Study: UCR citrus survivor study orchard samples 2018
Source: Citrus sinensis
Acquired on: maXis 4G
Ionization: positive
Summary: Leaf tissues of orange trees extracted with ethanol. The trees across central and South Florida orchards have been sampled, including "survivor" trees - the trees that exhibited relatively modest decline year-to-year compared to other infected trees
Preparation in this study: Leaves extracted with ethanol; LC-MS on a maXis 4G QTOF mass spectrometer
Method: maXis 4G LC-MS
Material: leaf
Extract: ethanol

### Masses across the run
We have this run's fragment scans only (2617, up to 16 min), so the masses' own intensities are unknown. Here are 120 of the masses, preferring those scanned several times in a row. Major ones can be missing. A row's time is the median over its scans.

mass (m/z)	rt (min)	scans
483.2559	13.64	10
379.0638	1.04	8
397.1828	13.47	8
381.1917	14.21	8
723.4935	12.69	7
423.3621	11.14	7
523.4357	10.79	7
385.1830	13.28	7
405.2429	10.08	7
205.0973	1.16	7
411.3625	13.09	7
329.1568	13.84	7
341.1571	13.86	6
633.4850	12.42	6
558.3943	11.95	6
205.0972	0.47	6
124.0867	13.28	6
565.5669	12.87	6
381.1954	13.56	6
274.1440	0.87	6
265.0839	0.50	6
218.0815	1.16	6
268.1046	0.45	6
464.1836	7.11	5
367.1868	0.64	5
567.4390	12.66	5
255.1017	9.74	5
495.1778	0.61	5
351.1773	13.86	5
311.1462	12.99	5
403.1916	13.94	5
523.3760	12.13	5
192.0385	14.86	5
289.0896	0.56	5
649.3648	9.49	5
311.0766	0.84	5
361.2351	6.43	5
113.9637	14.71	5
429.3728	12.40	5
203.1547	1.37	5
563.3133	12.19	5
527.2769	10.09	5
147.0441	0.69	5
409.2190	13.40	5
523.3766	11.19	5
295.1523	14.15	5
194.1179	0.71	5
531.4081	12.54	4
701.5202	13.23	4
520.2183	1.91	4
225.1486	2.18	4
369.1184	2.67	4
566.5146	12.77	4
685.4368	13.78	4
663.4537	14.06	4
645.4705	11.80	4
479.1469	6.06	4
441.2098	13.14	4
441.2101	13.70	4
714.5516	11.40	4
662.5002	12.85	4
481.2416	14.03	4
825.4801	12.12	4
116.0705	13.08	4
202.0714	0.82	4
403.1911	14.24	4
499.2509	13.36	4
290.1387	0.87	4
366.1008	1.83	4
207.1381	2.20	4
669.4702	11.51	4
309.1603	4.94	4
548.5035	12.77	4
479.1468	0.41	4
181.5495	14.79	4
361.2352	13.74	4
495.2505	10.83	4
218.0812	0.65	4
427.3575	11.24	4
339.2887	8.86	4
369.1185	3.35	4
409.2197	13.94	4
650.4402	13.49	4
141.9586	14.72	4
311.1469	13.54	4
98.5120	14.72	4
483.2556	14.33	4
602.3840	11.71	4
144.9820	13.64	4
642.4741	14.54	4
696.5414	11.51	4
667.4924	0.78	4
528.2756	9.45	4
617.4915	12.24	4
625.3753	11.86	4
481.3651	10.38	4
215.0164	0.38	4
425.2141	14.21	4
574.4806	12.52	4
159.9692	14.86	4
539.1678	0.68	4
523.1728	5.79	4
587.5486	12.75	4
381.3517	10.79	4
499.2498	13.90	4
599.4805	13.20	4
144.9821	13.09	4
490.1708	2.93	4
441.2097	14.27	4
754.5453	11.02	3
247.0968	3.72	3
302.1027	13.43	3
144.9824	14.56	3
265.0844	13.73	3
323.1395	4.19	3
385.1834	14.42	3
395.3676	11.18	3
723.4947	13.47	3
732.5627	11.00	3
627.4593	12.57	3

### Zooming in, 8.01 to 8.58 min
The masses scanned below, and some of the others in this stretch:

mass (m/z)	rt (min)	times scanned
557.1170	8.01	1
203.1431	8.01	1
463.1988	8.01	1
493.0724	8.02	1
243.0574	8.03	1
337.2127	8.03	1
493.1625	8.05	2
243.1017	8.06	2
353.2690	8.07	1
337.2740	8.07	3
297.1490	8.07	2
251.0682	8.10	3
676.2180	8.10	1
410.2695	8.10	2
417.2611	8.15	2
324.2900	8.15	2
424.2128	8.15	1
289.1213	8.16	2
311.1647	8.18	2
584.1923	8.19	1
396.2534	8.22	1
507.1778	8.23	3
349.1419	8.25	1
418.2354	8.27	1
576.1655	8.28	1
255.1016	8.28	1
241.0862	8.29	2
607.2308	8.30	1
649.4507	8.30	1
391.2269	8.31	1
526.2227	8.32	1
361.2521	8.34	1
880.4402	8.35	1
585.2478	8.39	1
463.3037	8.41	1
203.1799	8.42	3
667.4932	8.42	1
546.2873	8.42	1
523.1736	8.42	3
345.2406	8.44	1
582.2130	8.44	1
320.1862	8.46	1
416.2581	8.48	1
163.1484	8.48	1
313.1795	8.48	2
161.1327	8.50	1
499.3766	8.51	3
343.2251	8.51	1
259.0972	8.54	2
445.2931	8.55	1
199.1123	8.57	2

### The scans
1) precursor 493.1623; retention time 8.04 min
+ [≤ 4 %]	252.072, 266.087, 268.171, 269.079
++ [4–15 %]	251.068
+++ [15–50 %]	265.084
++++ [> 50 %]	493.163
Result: C29H26NaO6+; most likely C29H26O6 as [M+Na]+. No structure assigned. Estimated probability 0.82.

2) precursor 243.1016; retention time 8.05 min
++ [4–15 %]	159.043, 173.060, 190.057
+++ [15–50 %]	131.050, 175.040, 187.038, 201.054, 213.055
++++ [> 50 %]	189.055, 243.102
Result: Assigned product ions: 189.055 C11H9O3+, 187.038 C11H7O3+, 131.050 C9H7O+. Ion formula C15H15O3+; adduct and structure open. Estimated probability 1.00. Class: Coumarins and derivatives.

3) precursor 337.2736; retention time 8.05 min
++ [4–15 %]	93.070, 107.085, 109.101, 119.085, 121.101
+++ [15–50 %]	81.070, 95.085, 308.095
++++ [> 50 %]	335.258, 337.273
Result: Ion formula C21H37O3+; adduct and structure open. Estimated probability 1.00.
Structure candidates for C21H36O3 [M+H]+, most likely first:
9% oxiran-2-ylmethyl (9Z,12Z)-octadeca-9,12-dienoate, CCCCCC=CCC=CCCCCCCCC(=O)OCC1CO1
91% something else

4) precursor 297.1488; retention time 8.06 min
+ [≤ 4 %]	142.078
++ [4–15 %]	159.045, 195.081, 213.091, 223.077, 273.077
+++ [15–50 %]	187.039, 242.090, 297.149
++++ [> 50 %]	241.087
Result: Ion formula C19H21O3+; adduct and structure open. Estimated probability 1.00.

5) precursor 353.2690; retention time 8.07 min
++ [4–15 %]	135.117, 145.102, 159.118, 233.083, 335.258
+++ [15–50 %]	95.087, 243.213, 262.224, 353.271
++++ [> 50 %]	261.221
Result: C21H37O4+; most likely C21H36O4 as [M+H]+. No structure assigned. Estimated probability 0.96. Class: Fatty Acyls.

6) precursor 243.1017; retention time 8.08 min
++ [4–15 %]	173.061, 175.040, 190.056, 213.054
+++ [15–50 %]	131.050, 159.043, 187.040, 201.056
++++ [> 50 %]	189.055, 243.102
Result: Ion formula C15H15O3+; adduct and structure open. Estimated probability 1.00. Class: Coumarins and derivatives.

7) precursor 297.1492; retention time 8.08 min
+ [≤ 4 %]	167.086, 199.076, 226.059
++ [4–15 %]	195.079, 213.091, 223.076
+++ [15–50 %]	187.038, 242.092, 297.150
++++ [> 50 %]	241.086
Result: Ion formula C19H21O3+; adduct and structure open. Estimated probability 1.00.
Structure candidates for C19H20O3 [M+H]+, most likely first:
34% CC(C)=CCc1c2c(cc3ccc(=O)oc13)C=CC(C)(C)O2
10% CC(C)=CCc1cc2cc3c(cc2oc1=O)OC(C)(C)C=C3
56% something else

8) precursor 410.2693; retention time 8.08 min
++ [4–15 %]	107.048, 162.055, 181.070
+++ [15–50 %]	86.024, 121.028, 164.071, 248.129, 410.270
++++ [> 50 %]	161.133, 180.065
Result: Assigned ions: 180.065 C9H10NO3+, 164.071 C9H10NO2+, 161.133 C12H17+. Level 4: C26H35NO3 | [M+H]+.

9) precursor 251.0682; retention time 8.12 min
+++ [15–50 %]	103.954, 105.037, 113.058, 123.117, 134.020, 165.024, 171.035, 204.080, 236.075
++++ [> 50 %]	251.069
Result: Ion formula C14H12NaO3+; adduct and structure open. Another ion of the same compound would help confirm this. Much of the strong signal is not assigned to this ion.

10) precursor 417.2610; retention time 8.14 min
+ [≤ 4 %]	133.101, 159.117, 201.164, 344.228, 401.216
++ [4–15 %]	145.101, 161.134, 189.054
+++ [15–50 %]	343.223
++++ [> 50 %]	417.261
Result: C23H38NaO5+; most likely C23H38O5 as [M+Na]+. No structure assigned. Estimated probability 0.93. Class: Prenol lipids.

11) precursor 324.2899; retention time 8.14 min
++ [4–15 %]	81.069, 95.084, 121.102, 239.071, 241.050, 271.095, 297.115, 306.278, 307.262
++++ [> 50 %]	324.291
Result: Precursor loses NH3 to 307.262, H2O to 306.278. Ion formula C20H38NO2+; adduct and structure open.

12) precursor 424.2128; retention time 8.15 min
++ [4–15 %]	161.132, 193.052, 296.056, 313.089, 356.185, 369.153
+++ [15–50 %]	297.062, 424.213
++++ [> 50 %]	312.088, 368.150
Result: Assigned ions: 368.150 C21H22NO5+, 312.088 C17H14NO5+, 296.056 C16H10NO5+, 161.132 C12H17+. C25H30NO5+; most likely C25H29NO5 as [M+H]+. No structure assigned. Estimated probability 0.95. Class: Quinolines and derivatives.
Structure candidates for C25H29NO5 [M+H]+, most likely first:
13% COc1c(O)c(CC=C(C)C)c(O)c2c(=O)c3c(CC=C(C)C)ccc(O)c3n(C)c12
87% something else

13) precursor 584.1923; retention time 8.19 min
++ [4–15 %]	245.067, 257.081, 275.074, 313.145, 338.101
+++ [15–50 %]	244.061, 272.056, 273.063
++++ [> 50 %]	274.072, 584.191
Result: Fragment formulas: 274.072 C14H12NO5+, 272.056 C14H10NO5+, 257.081 C15H13O4+, 244.061 C13H10NO4+. Ion formula C33H30NO9+; adduct and structure open. Estimated probability 0.92.

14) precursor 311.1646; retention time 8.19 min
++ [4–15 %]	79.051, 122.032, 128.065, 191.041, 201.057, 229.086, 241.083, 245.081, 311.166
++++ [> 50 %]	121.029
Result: C20H23O3+; most likely C20H22O3 as [M+H]+. No structure assigned. Estimated probability 0.82.

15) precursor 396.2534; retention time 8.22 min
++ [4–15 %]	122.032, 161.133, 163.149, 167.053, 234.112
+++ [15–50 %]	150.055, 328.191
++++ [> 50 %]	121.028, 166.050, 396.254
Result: Tentative composition C25H34NO3+. Estimated probability 0.89.

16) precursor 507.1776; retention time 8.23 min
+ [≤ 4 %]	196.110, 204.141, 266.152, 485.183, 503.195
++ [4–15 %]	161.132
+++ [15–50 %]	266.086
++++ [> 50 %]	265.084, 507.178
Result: Fragment formulas: 265.084 C15H14NaO3+, 161.132 C12H17+. Tentative composition C30H28NaO6+. Estimated probability 0.86.

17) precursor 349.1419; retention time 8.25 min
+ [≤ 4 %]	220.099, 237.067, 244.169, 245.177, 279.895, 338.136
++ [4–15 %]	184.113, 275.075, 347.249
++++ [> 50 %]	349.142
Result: Tentative composition C20H22NaO4+. A better scan would help confirm this.

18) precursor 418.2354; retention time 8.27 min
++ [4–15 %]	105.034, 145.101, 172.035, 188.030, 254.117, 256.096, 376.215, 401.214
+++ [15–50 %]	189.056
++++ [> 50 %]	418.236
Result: Tentative composition C25H33NNaO3+. Another ion of the same compound would help confirm this. Estimated probability 0.83.

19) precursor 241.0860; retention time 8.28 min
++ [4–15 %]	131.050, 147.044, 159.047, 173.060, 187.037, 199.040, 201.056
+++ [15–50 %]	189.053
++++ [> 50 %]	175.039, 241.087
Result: Peaks explained: 199.040 C12H7O3+, 189.053 C11H9O3+, 175.039 C10H7O3+, 131.050 C9H7O+. Ion formula C15H13O3+; adduct and structure open. Estimated probability 0.99. Class: Coumarins and derivatives.

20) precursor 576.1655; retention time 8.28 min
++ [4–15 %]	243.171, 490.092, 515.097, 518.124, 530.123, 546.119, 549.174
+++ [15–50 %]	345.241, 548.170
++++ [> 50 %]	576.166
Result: Precursor loses CO to 548.170, C2H6O to 530.123. Formula: undetermined. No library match.

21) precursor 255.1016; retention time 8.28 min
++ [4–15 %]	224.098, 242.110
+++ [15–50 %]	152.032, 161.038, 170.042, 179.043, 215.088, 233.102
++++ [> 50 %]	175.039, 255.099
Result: Tentative composition C16H15O3+.

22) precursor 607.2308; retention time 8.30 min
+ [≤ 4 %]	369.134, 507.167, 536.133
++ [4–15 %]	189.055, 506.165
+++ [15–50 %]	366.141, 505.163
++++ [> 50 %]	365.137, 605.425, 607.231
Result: Tentative composition C35H36NaO8+.

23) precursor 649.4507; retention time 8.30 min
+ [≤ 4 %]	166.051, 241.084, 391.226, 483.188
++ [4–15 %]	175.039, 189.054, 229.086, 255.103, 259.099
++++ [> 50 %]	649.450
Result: Tentative composition C32H66NaO11+. Another ion of the same compound would help confirm this.

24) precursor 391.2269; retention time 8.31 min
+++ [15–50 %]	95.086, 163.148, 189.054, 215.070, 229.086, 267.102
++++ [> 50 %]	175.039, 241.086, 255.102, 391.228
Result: Formula candidates: C26H31O3+ 0.74. Assuming C26H31O3+: assigned product ions: 255.102 C16H15O3+, 241.086 C15H13O3+, 175.039 C10H7O3+, 163.148 C12H19+. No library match. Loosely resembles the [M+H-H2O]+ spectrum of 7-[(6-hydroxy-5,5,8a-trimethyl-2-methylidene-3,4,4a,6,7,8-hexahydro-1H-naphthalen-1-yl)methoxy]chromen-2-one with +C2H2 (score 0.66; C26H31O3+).

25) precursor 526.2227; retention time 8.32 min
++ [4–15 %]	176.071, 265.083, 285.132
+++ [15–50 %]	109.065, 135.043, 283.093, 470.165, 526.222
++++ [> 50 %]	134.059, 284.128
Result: Tentative composition C32H32NO6+. Another ion of the same compound would help confirm this. Estimated probability 0.64.

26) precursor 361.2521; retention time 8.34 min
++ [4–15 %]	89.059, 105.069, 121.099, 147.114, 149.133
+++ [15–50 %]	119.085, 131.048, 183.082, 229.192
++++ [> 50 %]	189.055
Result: Fragments with one fitting formula: 149.133 C11H17+, 119.085 C9H11+, 105.069 C8H9+, 89.059 C4H9O2+. Formula candidates: C18H37N2O3S+ 0.12. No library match.

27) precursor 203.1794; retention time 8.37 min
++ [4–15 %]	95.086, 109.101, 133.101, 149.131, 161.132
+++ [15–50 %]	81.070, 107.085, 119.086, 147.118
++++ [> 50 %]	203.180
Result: Assigned ions: 147.118 C11H15+, 119.086 C9H11+, 81.070 C6H9+. Ion formula C15H23+; adduct and structure open. Estimated probability 1.00.

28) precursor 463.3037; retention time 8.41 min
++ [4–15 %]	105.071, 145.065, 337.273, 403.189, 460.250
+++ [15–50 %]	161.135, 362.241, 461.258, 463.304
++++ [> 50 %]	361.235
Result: Fragments: 361.235 C20H34NaO4+, 145.065 C10H9O+. Tentative composition C25H44NaO6+. Estimated probability 0.61.

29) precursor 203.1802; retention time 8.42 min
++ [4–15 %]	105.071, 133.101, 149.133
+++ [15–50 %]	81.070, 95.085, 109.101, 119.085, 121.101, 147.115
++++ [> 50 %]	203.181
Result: Fragments: 95.085 C7H11+, 81.070 C6H9+. Ion formula C15H23+; adduct and structure open. Estimated probability 1.00.

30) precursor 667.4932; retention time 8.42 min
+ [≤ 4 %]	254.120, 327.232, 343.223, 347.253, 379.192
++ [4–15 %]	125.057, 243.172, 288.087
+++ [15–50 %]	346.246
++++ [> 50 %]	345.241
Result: Tentative composition C40H68NaO6+. Estimated probability 0.57.

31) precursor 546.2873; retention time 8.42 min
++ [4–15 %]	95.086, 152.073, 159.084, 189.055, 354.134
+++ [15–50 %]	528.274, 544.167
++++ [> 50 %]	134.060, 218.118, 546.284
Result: Precursor loses H2O to 528.274. Fragments with one fitting formula: 95.086 C7H11+. Formula candidates: C28H45NNaO6S+ 0.28. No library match.

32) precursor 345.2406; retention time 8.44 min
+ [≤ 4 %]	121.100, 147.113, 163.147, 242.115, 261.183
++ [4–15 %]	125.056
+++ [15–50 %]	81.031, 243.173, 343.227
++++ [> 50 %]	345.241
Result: Assigned product ions: 121.100 C9H13+, 81.031 C3H6NaO+. Ion formula C20H34NaO3+; adduct and structure open. Estimated probability 0.94.
Structure candidates for C20H34O3 [M+Na]+, most likely first:
6% CC(C)CC(=O)OC1CC(C)(C)C2CCC3(C)CC12CCC3O
6% CC(C)CC(=O)OC1CC2(C)OC(C)(C)C1CC1C(C)CCC12
4% CC1=CCC2(C)CCC(O)(C(C)C)C2C(OC(=O)CC(C)C)C1
84% something else

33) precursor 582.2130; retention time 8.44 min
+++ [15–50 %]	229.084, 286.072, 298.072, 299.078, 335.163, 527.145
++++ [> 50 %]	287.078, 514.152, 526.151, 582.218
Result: Precursor loses C4H8 to 526.151, C5H8 to 514.152. Formula: undetermined. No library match.

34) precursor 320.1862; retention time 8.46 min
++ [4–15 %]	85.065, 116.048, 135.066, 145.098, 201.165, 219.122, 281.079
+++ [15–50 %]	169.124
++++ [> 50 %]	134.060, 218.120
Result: C18H26NO4+; most likely C18H25NO4 as [M+H]+. No structure assigned. A better scan would help confirm this. Estimated probability 0.77.

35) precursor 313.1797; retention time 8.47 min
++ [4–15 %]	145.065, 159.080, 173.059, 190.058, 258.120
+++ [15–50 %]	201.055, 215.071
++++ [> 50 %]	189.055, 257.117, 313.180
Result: Ion formula C20H25O3+; adduct and structure open. Estimated probability 1.00.

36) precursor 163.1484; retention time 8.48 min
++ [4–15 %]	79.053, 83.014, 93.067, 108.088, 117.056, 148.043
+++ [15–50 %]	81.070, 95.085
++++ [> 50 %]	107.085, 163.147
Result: Precursor loses C4H8 to 107.085, C5H8 to 95.085. Ion formula C12H19+; adduct and structure open. A better scan would help confirm this. Estimated probability 0.98.

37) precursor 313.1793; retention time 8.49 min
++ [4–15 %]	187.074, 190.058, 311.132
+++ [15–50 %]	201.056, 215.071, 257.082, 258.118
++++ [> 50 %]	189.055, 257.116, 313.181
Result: Precursor loses C4H8 to 257.116. C20H25O3+; most likely C20H24O3 as [M+H]+. No structure assigned. A better scan would help confirm this. Estimated probability 0.74.

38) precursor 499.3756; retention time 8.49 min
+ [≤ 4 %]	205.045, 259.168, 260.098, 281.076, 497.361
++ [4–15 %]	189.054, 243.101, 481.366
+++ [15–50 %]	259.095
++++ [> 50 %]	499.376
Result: Precursor loses H2O to 481.366. C30H52NaO4+; most likely C30H52O4 as [M+Na]+. No structure assigned.

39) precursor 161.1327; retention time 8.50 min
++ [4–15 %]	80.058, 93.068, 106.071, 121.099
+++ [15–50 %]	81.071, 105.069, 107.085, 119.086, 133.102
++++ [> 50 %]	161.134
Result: Fragments: 133.102 C10H13+, 119.086 C9H11+, 105.069 C8H9+, 81.071 C6H9+. Ion formula C12H17+; adduct and structure open. Estimated probability 0.99.

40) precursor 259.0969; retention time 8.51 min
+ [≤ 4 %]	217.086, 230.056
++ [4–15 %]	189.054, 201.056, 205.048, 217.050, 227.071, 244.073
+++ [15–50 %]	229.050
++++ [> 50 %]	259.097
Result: Ion formula C15H15O4+; adduct and structure open. Estimated probability 1.00. Class: Coumarins and derivatives.

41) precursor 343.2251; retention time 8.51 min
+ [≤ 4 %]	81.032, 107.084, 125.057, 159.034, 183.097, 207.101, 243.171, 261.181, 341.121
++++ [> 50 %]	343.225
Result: Tentative composition C20H32NaO3+. A better scan would help confirm this.

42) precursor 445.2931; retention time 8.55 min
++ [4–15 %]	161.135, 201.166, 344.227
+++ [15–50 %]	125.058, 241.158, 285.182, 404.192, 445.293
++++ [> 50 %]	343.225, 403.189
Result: C25H42NaO5+; most likely C25H42O5 as [M+Na]+. No structure assigned.

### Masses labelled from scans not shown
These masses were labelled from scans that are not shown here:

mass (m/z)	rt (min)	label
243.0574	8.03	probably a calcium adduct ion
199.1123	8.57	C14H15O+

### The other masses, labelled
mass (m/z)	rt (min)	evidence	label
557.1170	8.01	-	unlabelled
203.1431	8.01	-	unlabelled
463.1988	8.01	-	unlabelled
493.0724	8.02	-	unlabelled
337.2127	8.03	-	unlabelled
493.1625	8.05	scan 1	probably C29H26O6 [M+Na]+
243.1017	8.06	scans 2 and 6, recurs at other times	C15H15O3+ (perhaps background, or a peak's tail)
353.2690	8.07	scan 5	probably C21H36O4 [M+H]+
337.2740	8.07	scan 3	C21H37O3+
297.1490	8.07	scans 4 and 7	C19H21O3+
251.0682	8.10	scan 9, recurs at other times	probably C14H12NaO3+ (the spectrum may be mixed) (perhaps background, or a peak's tail)
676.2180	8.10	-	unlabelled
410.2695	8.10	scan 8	probably C26H35NO3 [M+H]+
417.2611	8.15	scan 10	probably C23H38O5 [M+Na]+
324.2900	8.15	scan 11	probably C20H38NO2+
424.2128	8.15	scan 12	probably C25H29NO5 [M+H]+
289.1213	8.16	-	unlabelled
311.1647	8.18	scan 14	probably C20H22O3 [M+H]+
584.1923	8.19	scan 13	C33H30NO9+
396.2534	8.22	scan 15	tentatively C25H34NO3+
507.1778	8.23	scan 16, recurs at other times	tentatively C30H28NaO6+ (perhaps background, or a peak's tail)
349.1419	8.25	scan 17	tentatively C20H22NaO4+
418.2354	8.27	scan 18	tentatively C25H33NNaO3+
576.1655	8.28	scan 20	unlabelled
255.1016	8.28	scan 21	tentatively C16H15O3+
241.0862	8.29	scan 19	C15H13O3+
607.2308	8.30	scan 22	tentatively C35H36NaO8+
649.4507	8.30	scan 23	tentatively C32H66NaO11+
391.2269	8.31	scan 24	unlabelled
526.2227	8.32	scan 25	tentatively C32H32NO6+
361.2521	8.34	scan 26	unlabelled
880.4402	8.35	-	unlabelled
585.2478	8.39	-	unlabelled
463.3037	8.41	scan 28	tentatively C25H44NaO6+
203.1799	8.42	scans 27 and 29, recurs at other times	C15H23+ (perhaps background, or a peak's tail)
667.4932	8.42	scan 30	tentatively C40H68NaO6+
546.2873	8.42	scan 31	unlabelled
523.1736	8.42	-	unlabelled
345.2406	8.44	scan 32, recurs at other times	C20H34NaO3+ (perhaps background, or a peak's tail)
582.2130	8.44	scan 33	unlabelled
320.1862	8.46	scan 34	probably C18H25NO4 [M+H]+
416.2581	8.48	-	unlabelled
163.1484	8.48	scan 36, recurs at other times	probably C12H19+ (perhaps background, or a peak's tail)
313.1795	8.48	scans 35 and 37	probably C20H24O3 [M+H]+
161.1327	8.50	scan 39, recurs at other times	C12H17+ (perhaps background, or a peak's tail)
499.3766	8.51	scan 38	probably C30H52O4 [M+Na]+
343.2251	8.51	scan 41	tentatively C20H32NaO3+
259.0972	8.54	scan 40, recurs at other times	C15H15O4+ (perhaps background, or a peak's tail)
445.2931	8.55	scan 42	probably C25H42O5 [M+Na]+